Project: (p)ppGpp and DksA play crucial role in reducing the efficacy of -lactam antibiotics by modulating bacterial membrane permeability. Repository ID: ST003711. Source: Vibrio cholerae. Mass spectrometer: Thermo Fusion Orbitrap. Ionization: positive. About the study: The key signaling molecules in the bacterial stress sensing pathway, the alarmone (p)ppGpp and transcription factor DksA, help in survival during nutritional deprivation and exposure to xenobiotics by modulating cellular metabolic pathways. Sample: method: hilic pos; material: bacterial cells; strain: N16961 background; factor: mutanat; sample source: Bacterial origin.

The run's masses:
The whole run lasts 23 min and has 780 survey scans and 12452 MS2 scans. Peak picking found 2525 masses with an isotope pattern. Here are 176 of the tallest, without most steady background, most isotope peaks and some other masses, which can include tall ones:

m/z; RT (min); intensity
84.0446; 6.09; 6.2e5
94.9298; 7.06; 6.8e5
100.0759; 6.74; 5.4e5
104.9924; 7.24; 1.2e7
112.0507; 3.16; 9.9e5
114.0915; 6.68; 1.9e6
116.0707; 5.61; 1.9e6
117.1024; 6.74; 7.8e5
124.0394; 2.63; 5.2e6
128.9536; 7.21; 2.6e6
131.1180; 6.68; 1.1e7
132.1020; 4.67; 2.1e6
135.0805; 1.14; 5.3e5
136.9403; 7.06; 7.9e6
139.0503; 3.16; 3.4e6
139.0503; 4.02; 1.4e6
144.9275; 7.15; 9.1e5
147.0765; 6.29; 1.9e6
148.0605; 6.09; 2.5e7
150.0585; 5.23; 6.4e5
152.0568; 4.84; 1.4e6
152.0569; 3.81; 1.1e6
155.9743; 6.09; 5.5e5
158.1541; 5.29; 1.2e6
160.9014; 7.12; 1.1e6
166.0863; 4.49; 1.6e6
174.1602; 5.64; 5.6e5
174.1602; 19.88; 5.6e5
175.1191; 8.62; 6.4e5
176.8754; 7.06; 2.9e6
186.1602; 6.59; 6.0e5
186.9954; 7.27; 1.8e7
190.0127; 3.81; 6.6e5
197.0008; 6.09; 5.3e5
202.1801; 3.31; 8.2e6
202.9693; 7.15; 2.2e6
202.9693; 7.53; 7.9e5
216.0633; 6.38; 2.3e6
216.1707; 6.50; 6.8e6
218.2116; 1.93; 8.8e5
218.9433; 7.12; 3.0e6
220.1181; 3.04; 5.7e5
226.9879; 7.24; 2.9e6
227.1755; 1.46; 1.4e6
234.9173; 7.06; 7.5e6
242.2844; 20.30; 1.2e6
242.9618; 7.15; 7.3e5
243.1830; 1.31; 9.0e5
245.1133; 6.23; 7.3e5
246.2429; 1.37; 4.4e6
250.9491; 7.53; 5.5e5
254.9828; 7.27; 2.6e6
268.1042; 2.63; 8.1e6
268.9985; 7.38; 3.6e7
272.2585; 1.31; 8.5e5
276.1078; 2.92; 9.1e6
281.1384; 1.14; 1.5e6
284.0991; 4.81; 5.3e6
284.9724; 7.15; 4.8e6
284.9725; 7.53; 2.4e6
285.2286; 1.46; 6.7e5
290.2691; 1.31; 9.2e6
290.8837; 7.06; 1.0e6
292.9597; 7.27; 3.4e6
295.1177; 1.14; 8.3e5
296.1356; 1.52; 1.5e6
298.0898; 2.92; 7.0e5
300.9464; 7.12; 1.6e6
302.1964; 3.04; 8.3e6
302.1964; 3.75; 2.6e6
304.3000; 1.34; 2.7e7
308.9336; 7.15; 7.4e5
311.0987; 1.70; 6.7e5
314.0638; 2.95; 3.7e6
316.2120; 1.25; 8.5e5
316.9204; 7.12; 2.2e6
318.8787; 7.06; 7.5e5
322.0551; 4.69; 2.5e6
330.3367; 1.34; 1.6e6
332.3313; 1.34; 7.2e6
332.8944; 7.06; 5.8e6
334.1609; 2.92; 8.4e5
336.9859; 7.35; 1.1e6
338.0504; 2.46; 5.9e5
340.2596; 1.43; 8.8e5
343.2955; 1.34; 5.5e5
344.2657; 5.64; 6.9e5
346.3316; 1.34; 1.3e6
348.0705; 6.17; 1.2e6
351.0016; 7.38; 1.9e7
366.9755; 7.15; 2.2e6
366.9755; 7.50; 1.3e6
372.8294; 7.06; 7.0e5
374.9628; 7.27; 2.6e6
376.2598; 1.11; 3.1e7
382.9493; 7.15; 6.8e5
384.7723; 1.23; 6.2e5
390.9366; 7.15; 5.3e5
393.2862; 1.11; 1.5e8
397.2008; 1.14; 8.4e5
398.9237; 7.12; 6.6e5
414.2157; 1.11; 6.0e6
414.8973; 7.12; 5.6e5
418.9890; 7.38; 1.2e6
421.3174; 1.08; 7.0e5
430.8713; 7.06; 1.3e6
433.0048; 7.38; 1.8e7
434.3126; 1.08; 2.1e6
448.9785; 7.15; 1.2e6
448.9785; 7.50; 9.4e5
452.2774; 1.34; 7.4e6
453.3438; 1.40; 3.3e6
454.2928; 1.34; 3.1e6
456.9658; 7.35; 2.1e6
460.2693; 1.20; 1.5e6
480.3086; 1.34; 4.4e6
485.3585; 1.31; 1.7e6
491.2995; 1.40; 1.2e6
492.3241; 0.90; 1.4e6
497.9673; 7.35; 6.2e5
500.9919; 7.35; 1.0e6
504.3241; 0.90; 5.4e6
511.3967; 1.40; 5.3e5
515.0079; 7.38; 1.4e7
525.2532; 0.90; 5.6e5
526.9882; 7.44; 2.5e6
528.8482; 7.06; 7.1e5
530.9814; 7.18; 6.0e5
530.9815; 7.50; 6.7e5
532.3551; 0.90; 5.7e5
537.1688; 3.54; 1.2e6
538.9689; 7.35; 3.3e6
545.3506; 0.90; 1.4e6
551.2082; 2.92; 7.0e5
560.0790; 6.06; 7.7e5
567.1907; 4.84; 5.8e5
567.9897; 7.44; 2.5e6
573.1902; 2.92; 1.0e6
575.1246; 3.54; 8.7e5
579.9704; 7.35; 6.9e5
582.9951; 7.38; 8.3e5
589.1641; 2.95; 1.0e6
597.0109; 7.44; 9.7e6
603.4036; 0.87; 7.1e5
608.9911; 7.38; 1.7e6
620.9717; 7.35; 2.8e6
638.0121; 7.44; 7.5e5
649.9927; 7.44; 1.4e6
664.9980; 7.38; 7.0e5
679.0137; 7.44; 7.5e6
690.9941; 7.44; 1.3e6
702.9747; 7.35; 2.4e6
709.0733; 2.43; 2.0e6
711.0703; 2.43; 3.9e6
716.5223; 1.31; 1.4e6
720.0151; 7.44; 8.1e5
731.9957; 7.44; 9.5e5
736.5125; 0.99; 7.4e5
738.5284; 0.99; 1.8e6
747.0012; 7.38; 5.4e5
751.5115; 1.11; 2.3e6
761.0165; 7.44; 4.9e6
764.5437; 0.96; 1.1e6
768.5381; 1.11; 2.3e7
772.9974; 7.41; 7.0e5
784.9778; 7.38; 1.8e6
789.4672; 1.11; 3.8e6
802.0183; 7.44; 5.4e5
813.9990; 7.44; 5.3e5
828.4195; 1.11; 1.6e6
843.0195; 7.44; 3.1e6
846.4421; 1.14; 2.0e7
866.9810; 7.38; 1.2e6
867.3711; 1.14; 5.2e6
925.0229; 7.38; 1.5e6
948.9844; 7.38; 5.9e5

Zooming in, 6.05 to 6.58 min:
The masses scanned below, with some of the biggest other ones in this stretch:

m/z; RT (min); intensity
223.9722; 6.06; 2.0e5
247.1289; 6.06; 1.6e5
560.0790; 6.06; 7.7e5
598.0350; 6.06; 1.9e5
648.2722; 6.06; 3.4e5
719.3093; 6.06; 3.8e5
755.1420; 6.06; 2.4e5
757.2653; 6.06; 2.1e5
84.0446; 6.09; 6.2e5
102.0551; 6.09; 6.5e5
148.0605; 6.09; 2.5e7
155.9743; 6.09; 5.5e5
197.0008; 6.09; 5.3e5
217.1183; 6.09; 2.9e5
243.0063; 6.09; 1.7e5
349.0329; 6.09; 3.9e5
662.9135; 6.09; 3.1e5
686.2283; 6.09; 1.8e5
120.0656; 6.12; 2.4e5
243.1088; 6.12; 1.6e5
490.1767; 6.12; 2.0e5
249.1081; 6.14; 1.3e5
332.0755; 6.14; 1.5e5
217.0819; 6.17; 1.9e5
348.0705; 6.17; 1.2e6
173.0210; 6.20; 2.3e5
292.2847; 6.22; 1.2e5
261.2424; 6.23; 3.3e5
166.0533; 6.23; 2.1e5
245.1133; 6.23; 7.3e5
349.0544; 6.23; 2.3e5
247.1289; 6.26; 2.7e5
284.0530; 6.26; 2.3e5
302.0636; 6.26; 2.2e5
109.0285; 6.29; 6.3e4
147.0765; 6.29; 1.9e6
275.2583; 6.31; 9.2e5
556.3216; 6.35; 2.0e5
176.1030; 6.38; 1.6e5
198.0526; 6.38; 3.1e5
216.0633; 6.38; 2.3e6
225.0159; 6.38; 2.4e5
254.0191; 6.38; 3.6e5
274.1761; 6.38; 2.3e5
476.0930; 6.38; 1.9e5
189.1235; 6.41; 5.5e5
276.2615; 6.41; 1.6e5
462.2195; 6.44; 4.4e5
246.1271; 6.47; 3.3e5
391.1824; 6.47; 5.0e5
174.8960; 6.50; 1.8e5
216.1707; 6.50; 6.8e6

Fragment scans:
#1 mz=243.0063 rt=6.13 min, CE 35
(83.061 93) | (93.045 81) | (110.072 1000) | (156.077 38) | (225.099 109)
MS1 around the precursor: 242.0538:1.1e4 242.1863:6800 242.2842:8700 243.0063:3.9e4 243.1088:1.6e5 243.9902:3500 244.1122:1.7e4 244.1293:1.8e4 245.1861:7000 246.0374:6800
No confident match or formula. The spectrum may be mixed.

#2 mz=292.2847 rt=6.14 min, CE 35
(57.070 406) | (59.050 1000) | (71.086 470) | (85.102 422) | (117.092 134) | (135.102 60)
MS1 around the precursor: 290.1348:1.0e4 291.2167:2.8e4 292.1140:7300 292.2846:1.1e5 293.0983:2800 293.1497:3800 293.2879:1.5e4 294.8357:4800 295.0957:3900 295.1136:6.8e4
Likely formula C16H34O3 ([M+NH4]+, ion C16H38NO3+).
Peaks: m/z 135.102 C6H15O3+; m/z 117.092 C6H13O2+; m/z 85.102 C6H13+; m/z 71.086 C5H11+; m/z 59.050 C3H7O+; m/z 57.070 C4H9+

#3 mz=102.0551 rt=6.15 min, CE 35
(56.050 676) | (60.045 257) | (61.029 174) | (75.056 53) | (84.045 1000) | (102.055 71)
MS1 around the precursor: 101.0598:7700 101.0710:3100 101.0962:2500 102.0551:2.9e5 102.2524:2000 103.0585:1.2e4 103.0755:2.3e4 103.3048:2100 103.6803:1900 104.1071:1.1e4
The ion is C4H8NO2+. May be an in-source fragment.
Peaks: m/z 102.055 C4H8NO2+ (precursor); m/z 84.045 C4H6NO+ (loss of H2O); m/z 61.029 C2H5O2+ (loss of C2H3N); m/z 60.045 C2H6NO+ (loss of C2H2O); m/z 56.050 C3H6N+ (loss of CH2O2)

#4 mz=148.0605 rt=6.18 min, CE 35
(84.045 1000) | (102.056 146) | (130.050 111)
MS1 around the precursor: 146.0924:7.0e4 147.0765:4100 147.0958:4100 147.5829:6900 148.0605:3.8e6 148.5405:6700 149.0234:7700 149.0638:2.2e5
[M+H]+, C5H9NO4, NC(CCC(=O)O)C(=O)O, glutamic acid [level 2].
Peaks: m/z 130.050 C5H8NO3+ (loss of H2O); m/z 102.056 C4H8NO2+ (loss of CH2O2); m/z 84.045 C4H6NO+ (loss of CH2O2 + H2O)

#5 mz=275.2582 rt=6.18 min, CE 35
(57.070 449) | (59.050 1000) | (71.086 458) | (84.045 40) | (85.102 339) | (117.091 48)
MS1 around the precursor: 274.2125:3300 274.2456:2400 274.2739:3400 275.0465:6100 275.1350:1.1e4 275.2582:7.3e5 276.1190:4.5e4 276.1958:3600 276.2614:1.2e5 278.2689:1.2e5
Likely formula C16H34O3 ([M+H]+, ion C16H35O3+).
Peaks: m/z 117.091 C6H13O2+; m/z 85.102 C6H13+; m/z 71.086 C5H11+; m/z 59.050 C3H7O+; m/z 57.070 C4H9+
Structure candidates for C16H34O3 [M+H]+, most likely first: 0.11 1-(1-decoxypropan-2-yloxy)propan-2-ol, CCCCCCCCCCOCC(C)OCC(C)O; 0.08 CC(C)CCCC(C)CCOCC(C)OCC(C)O (in silico); 0.81 other

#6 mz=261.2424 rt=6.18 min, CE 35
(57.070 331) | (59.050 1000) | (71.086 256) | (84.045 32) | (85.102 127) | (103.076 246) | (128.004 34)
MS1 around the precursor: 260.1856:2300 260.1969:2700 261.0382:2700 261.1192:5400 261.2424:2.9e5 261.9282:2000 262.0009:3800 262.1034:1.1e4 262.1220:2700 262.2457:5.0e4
Likely formula C15H32O3 ([M+H]+, ion C15H33O3+).
Peaks: m/z 103.076 C5H11O2+; m/z 85.102 C6H13+; m/z 71.086 C5H11+; m/z 59.050 C3H7O+; m/z 57.070 C4H9+
Structure candidates for C15H32O3 [M+H]+, most likely first: 0.45 1-[2-(2-methoxyethoxy)ethoxy]decane, CCCCCCCCCCOCCOCCOC; 0.55 other

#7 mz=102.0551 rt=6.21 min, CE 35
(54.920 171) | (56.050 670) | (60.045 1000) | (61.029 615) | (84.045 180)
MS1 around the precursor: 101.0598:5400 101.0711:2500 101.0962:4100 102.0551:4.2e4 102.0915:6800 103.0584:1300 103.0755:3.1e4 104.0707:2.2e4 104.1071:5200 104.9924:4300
Appears at about the same time as scan 4, which has this ion among its fragments, so it may be a piece broken off in the ion source. From this scan alone: The ion is C4H8NO2+. May be an in-source fragment.
Peaks: m/z 84.045 C4H6NO+ (loss of H2O); m/z 61.029 C2H5O2+ (loss of C2H3N); m/z 60.045 C2H6NO+ (loss of C2H2O); m/z 56.050 C3H6N+ (loss of CH2O2)

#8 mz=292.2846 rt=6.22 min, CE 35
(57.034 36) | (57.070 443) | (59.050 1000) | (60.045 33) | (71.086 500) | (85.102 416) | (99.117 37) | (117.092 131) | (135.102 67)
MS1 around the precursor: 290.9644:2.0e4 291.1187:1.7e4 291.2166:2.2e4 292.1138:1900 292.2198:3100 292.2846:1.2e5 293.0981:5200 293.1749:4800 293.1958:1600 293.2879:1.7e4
Likely formula C16H34O3 ([M+NH4]+, ion C16H38NO3+).
Peaks: m/z 135.102 C6H15O3+; m/z 117.092 C6H13O2+; m/z 85.102 C6H13+; m/z 71.086 C5H11+; m/z 59.050 C3H7O+; m/z 57.070 C4H9+

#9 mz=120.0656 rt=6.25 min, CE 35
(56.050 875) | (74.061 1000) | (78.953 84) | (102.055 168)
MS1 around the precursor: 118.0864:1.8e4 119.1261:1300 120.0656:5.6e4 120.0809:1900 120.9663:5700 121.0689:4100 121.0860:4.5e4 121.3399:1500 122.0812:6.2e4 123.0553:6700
Likely formula C4H9NO3 ([M+H]+, ion C4H10NO3+).
Peaks: m/z 102.055 C4H8NO2+ (loss of H2O); m/z 74.061 C3H8NO+ (loss of CH2O2); m/z 56.050 C3H6N+ (loss of CH2O2 + H2O)
Structure candidates for C4H9NO3 [M+H]+, most likely first: 0.16 threonine, CC(O)C(N)C(=O)O; 0.84 other

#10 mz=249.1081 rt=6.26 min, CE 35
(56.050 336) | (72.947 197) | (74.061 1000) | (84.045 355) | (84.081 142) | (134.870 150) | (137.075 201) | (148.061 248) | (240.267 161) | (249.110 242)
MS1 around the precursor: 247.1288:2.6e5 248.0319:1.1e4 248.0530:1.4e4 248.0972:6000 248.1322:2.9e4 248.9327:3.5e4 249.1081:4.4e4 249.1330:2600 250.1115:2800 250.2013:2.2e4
Likely formula C9H16N2O6 ([M+H]+, ion C9H17N2O6+). Likely class: Carboxylic acids and derivatives.
Peaks: m/z 249.110 C9H17N2O6+ (precursor); m/z 148.061 C5H10NO4+; m/z 84.081 C5H10N+; m/z 84.045 C4H6NO+; m/z 74.061 C3H8NO+; m/z 56.050 C3H6N+
Structure candidates for C9H16N2O6 [M+H]+, most likely first: 0.39 Thr-Glu, CC(O)C(N)C(=O)NC(CCC(=O)O)C(=O)O; 0.61 other

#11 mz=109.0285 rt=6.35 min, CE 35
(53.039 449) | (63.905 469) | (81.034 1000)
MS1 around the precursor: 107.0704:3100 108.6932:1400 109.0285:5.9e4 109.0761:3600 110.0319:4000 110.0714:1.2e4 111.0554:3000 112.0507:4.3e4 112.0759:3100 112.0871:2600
The ion is C6H5O2+.
Peaks: m/z 81.034 C5H5O+ (loss of CO); m/z 53.039 C4H5+ (loss of C2O2)
Structure candidates for C6H4O2 [M+H]+, most likely first: 0.24 1,4-benzoquinone, O=C1C=CC(=O)C=C1; 0.05 1,2-Benzoquinone, O=C1C=CC=CC1=O; 0.71 other

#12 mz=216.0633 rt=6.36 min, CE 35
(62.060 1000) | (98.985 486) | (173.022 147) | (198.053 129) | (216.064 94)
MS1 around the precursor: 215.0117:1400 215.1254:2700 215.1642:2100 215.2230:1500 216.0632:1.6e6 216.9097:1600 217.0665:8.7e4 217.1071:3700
Likely glycerol-3-phosphoethanolamine, NCCOP(=O)(O)OCC(O)CO (C5H14NO6P, [M+H]+).
Peaks: m/z 216.064 C5H15NO6P+ (precursor); m/z 198.053 C5H13NO5P+ (loss of H2O); m/z 173.022 C3H10O6P+ (loss of C2H5N); m/z 98.985 H4O4P+; m/z 62.060 C2H8NO+
Structure candidates for C5H14NO6P [M+H]+, most likely first: 0.87 glycerol-3-phosphoethanolamine, NCCOP(=O)(O)OCC(O)CO; 0.13 other

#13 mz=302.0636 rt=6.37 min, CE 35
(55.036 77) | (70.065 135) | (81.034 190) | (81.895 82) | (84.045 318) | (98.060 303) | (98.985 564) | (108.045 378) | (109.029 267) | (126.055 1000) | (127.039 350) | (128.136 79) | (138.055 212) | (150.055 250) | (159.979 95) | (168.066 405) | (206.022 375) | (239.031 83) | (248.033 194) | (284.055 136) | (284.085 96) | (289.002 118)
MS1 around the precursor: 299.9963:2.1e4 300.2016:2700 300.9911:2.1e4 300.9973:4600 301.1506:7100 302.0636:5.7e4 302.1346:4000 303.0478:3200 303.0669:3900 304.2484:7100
Tentatively N-Acetyl-D-Glucosamine 6-Phosphate, CC(=O)NC1C(O)OC(COP(=O)(O)O)C(O)C1O (C8H16NO9P, [M+H]+). Likely class: Organooxygen compounds.
Peaks: m/z 284.055 C8H15NO8P+ (loss of H2O); m/z 248.033 C8H11NO6P+ (loss of 3 H2O); m/z 206.022 C6H9NO5P+; m/z 159.979 C4H3NO4P+; m/z 150.055 C8H8NO2+; m/z 138.055 C7H8NO2+; m/z 127.039 C6H7O3+; m/z 126.055 C6H8NO2+; m/z 109.029 C6H5O2+; m/z 108.045 C6H6NO+; m/z 98.985 H4O4P+; m/z 98.060 C5H8NO+; m/z 84.045 C4H6NO+; m/z 81.034 C5H5O+; m/z 70.065 C4H8N+
Structure candidates for C8H16NO9P [M+H]+, most likely first: 0.69 N-Acetyl-D-Glucosamine 6-Phosphate, CC(=O)NC1C(O)OC(COP(=O)(O)O)C(O)C1O; 0.03 CC(=O)NC(C=O)C(O)C(O)C(O)COP(=O)(O)O; 0.28 other

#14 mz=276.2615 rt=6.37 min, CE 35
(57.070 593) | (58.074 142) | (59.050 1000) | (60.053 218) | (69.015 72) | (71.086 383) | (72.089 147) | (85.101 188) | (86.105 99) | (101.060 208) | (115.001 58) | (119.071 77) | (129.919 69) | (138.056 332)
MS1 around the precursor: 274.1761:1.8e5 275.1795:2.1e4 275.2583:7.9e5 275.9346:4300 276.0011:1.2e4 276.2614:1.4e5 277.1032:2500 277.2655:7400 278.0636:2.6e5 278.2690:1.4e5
Likely formula C16H34O3 ([M+H]+, ion C16H35O3+). The selected precursor is its M+1 isotope peak.

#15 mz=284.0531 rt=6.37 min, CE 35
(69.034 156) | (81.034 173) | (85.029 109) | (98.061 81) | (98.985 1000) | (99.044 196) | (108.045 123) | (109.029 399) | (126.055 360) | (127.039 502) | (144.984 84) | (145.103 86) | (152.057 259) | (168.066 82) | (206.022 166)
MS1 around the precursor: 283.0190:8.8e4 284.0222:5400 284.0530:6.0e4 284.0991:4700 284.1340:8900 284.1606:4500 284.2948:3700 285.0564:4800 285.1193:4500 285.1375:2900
Elutes with scan 13, and together they fit one molecule, C8H16NO9P, as [M+H]+ there and [M+H-H2O]+ here. Tentatively N-Acetyl-D-Glucosamine 6-Phosphate, CC(=O)NC1C(O)OC(COP(=O)(O)O)C(O)C1O or a related isomer (C8H16NO9P, [M+H-H2O]+).
Peaks: m/z 206.022 C6H9NO5P+ (loss of C2H6O3); m/z 127.039 C6H7O3+; m/z 126.055 C6H8NO2+; m/z 109.029 C6H5O2+; m/z 108.045 C6H6NO+; m/z 99.044 C5H7O2+; m/z 98.985 H4O4P+; m/z 98.061 C5H8NO+; m/z 85.029 C4H5O2+; m/z 81.034 C5H5O+; m/z 69.034 C4H5O+

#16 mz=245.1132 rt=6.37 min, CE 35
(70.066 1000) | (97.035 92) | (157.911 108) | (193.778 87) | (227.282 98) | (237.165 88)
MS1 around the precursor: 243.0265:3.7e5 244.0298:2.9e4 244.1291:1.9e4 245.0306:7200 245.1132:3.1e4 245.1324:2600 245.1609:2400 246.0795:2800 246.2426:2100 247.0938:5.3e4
Tentative composition C10H17N2O5+. Likely class: Carboxylic acids and derivatives.
Peaks: m/z 70.066 C4H8N+
Structure candidates for C10H16N2O5 [M+H]+, most likely first: 0.20 Prolylglutamic acid, O=C(O)CCC(NC(=O)C1CCCN1)C(=O)O; 0.80 other

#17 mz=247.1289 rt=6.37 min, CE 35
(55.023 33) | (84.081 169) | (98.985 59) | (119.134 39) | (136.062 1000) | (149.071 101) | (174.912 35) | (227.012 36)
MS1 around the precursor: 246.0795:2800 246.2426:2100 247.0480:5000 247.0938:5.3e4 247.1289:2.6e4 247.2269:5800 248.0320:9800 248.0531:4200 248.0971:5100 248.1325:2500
Tentative composition C10H19N2O5+. This scan alone may not settle the call. The spectrum may be mixed.

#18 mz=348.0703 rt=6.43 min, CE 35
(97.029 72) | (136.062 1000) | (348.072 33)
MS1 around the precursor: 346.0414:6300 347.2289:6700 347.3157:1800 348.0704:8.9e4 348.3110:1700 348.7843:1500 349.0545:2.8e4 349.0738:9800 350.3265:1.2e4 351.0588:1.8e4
Likely adenosine 5'-monophosphate, Nc1ncnc2c1ncn2C1OC(COP(=O)(O)O)C(O)C1O (C10H14N5O7P, [M+H]+). Likely class: Purine nucleotides.
Peaks: m/z 348.072 C10H15N5O7P+ (precursor); m/z 136.062 C5H6N5+ protonated adenine; m/z 97.029 C5H5O2+
Structure candidates for C10H14N5O7P [M+H]+, most likely first: 0.81 adenosine 5'-monophosphate, Nc1ncnc2c1ncn2C1OC(COP(=O)(O)O)C(O)C1O; 0.19 other

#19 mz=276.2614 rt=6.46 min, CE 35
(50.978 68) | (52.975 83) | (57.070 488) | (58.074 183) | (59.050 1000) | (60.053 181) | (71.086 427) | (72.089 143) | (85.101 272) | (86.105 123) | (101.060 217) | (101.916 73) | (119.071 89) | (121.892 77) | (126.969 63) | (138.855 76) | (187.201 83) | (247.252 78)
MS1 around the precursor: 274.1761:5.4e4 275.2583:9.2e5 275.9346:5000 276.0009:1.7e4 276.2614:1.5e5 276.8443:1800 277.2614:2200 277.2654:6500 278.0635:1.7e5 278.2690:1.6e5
Likely formula C16H34O3 ([M+H]+, ion C16H35O3+). The selected precursor is its M+1 isotope peak.

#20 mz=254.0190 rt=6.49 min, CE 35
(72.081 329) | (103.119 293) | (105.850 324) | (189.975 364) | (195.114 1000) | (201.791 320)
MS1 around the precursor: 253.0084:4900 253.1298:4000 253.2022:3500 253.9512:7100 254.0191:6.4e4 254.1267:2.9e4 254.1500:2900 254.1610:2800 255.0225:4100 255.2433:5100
Appears at about the same time as scan 12, and the two masses fit one molecule, C5H14NO6P, as [M+H]+ there and [M+K]+ here. That would make the ion C5H14KNO6P+.

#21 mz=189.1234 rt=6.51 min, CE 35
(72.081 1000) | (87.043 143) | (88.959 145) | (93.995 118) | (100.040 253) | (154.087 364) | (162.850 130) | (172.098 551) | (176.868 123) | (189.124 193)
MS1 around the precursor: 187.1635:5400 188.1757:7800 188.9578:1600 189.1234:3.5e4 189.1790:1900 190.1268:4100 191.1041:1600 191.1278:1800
Tentatively Succinate acylated putrescine, NCCCCNC(=O)CCC(=O)O (C8H16N2O3, [M+H]+).
Peaks: m/z 189.124 C8H17N2O3+ (precursor); m/z 172.098 C8H14NO3+ (loss of NH3); m/z 154.087 C8H12NO2+ (loss of H2O + NH3); m/z 100.040 C4H6NO2+ (loss of C4H11NO); m/z 72.081 C4H10N+
Structure candidates for C8H16N2O3 [M+H]+, most likely first: 0.54 Succinate acylated putrescine, NCCCCNC(=O)CCC(=O)O; 0.46 other

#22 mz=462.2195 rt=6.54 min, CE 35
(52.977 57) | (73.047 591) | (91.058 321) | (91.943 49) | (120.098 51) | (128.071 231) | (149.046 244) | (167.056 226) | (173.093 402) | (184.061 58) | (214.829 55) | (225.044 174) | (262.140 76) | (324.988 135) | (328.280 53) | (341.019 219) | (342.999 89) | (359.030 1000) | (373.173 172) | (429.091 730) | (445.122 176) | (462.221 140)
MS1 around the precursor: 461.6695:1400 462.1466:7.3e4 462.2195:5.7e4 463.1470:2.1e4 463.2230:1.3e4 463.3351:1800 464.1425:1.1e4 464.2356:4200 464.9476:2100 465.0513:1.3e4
Likely siloxane background ion. The spectrum may be mixed.

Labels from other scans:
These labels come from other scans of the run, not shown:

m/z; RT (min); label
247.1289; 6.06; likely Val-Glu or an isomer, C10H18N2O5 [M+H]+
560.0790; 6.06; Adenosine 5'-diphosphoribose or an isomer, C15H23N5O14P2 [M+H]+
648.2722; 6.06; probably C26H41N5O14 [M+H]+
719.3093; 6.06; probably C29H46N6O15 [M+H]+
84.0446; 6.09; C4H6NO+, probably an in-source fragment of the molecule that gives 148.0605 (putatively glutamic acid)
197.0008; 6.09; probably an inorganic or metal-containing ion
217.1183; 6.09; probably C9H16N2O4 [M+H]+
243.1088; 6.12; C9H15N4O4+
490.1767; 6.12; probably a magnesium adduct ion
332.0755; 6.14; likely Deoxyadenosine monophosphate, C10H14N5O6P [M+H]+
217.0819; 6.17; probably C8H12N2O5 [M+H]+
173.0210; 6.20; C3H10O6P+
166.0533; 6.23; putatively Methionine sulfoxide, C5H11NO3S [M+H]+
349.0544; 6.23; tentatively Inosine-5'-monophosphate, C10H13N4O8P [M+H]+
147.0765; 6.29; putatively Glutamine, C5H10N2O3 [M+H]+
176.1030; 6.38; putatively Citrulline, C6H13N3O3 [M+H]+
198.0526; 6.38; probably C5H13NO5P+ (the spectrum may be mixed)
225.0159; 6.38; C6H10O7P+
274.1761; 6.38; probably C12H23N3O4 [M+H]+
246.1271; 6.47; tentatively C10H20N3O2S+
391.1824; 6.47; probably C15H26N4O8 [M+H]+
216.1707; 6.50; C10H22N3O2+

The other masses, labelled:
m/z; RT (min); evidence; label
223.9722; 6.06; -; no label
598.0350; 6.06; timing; probably [M+K]+ of the molecule that gives 560.0790 (Adenosine 5'-diphosphoribose or an isomer)
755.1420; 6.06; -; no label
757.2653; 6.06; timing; probably [M+K]+ of the molecule that gives 719.3093 (C29H46N6O15)
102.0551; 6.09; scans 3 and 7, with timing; C4H8NO2+, probably an in-source fragment of the molecule that gives 148.0605 (putatively glutamic acid)
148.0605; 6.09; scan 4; putatively glutamic acid, C5H9NO4 [M+H]+
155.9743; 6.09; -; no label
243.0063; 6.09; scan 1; no label
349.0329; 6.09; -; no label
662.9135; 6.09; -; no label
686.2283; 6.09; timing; probably [M+K]+ of the molecule that gives 648.2722 (C26H41N5O14)
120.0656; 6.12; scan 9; probably C4H9NO3 [M+H]+
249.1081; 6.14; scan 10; probably C9H16N2O6 [M+H]+
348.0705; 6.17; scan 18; likely adenosine 5'-monophosphate, C10H14N5O7P [M+H]+
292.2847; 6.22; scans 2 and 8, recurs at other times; probably C16H34O3 [M+NH4]+ (perhaps background, or a peak's tail)
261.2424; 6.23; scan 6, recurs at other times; probably C15H32O3 [M+H]+ (perhaps background, or a peak's tail)
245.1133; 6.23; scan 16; tentatively C10H17N2O5+
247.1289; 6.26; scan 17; tentatively C10H19N2O5+ (the spectrum may be mixed)
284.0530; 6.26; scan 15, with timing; probably [M+H-H2O]+ of the molecule that gives 302.0636 (tentatively N-Acetyl-D-Glucosamine 6-Phosphate)
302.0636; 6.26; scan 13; tentatively N-Acetyl-D-Glucosamine 6-Phosphate, C8H16NO9P [M+H]+
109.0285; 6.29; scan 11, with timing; C6H5O2+, probably an in-source fragment of the molecule that gives 302.0636 (tentatively N-Acetyl-D-Glucosamine 6-Phosphate)
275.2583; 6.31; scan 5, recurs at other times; probably C16H34O3 [M+H]+ (perhaps background, or a peak's tail)
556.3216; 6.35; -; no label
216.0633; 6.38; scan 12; likely glycerol-3-phosphoethanolamine, C5H14NO6P [M+H]+
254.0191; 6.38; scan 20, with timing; probably [M+K]+ of the molecule that gives 216.0633 (likely glycerol-3-phosphoethanolamine)
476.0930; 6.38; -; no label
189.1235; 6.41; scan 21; tentatively Succinate acylated putrescine, C8H16N2O3 [M+H]+
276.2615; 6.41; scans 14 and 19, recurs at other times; perhaps an isotope peak of C16H35O3+ (perhaps background, or a peak's tail)
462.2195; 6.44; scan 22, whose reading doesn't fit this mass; no label
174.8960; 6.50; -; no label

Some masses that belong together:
- At 6.06 min, 2 masses probably come from one molecule, Adenosine 5'-diphosphoribose or an isomer (C15H23N5O14P2): 560.0790 [M+H]+ and 598.0350 [M+K]+.
- At 6.06 min, 2 masses probably come from one molecule, C29H46N6O15: 719.3093 [M+H]+ and 757.2653 [M+K]+.
- At 6.06 min, 2 masses probably come from one molecule, C26H41N5O14: 648.2722 [M+H]+ and 686.2283 [M+K]+.
- At 6.09 min, 3 masses probably come from one molecule, putatively glutamic acid (C5H9NO4): 148.0605 [M+H]+, 84.0446 fragment and 102.0551 fragment.
- At 6.26 min, 3 masses probably come from one molecule, tentatively N-Acetyl-D-Glucosamine 6-Phosphate (C8H16NO9P): 302.0636 [M+H]+, 284.0530 [M+H-H2O]+ and 109.0285 fragment.
- At 6.38 min, 2 masses probably come from one molecule, likely glycerol-3-phosphoethanolamine (C5H14NO6P): 216.0633 [M+H]+ and 254.0191 [M+K]+.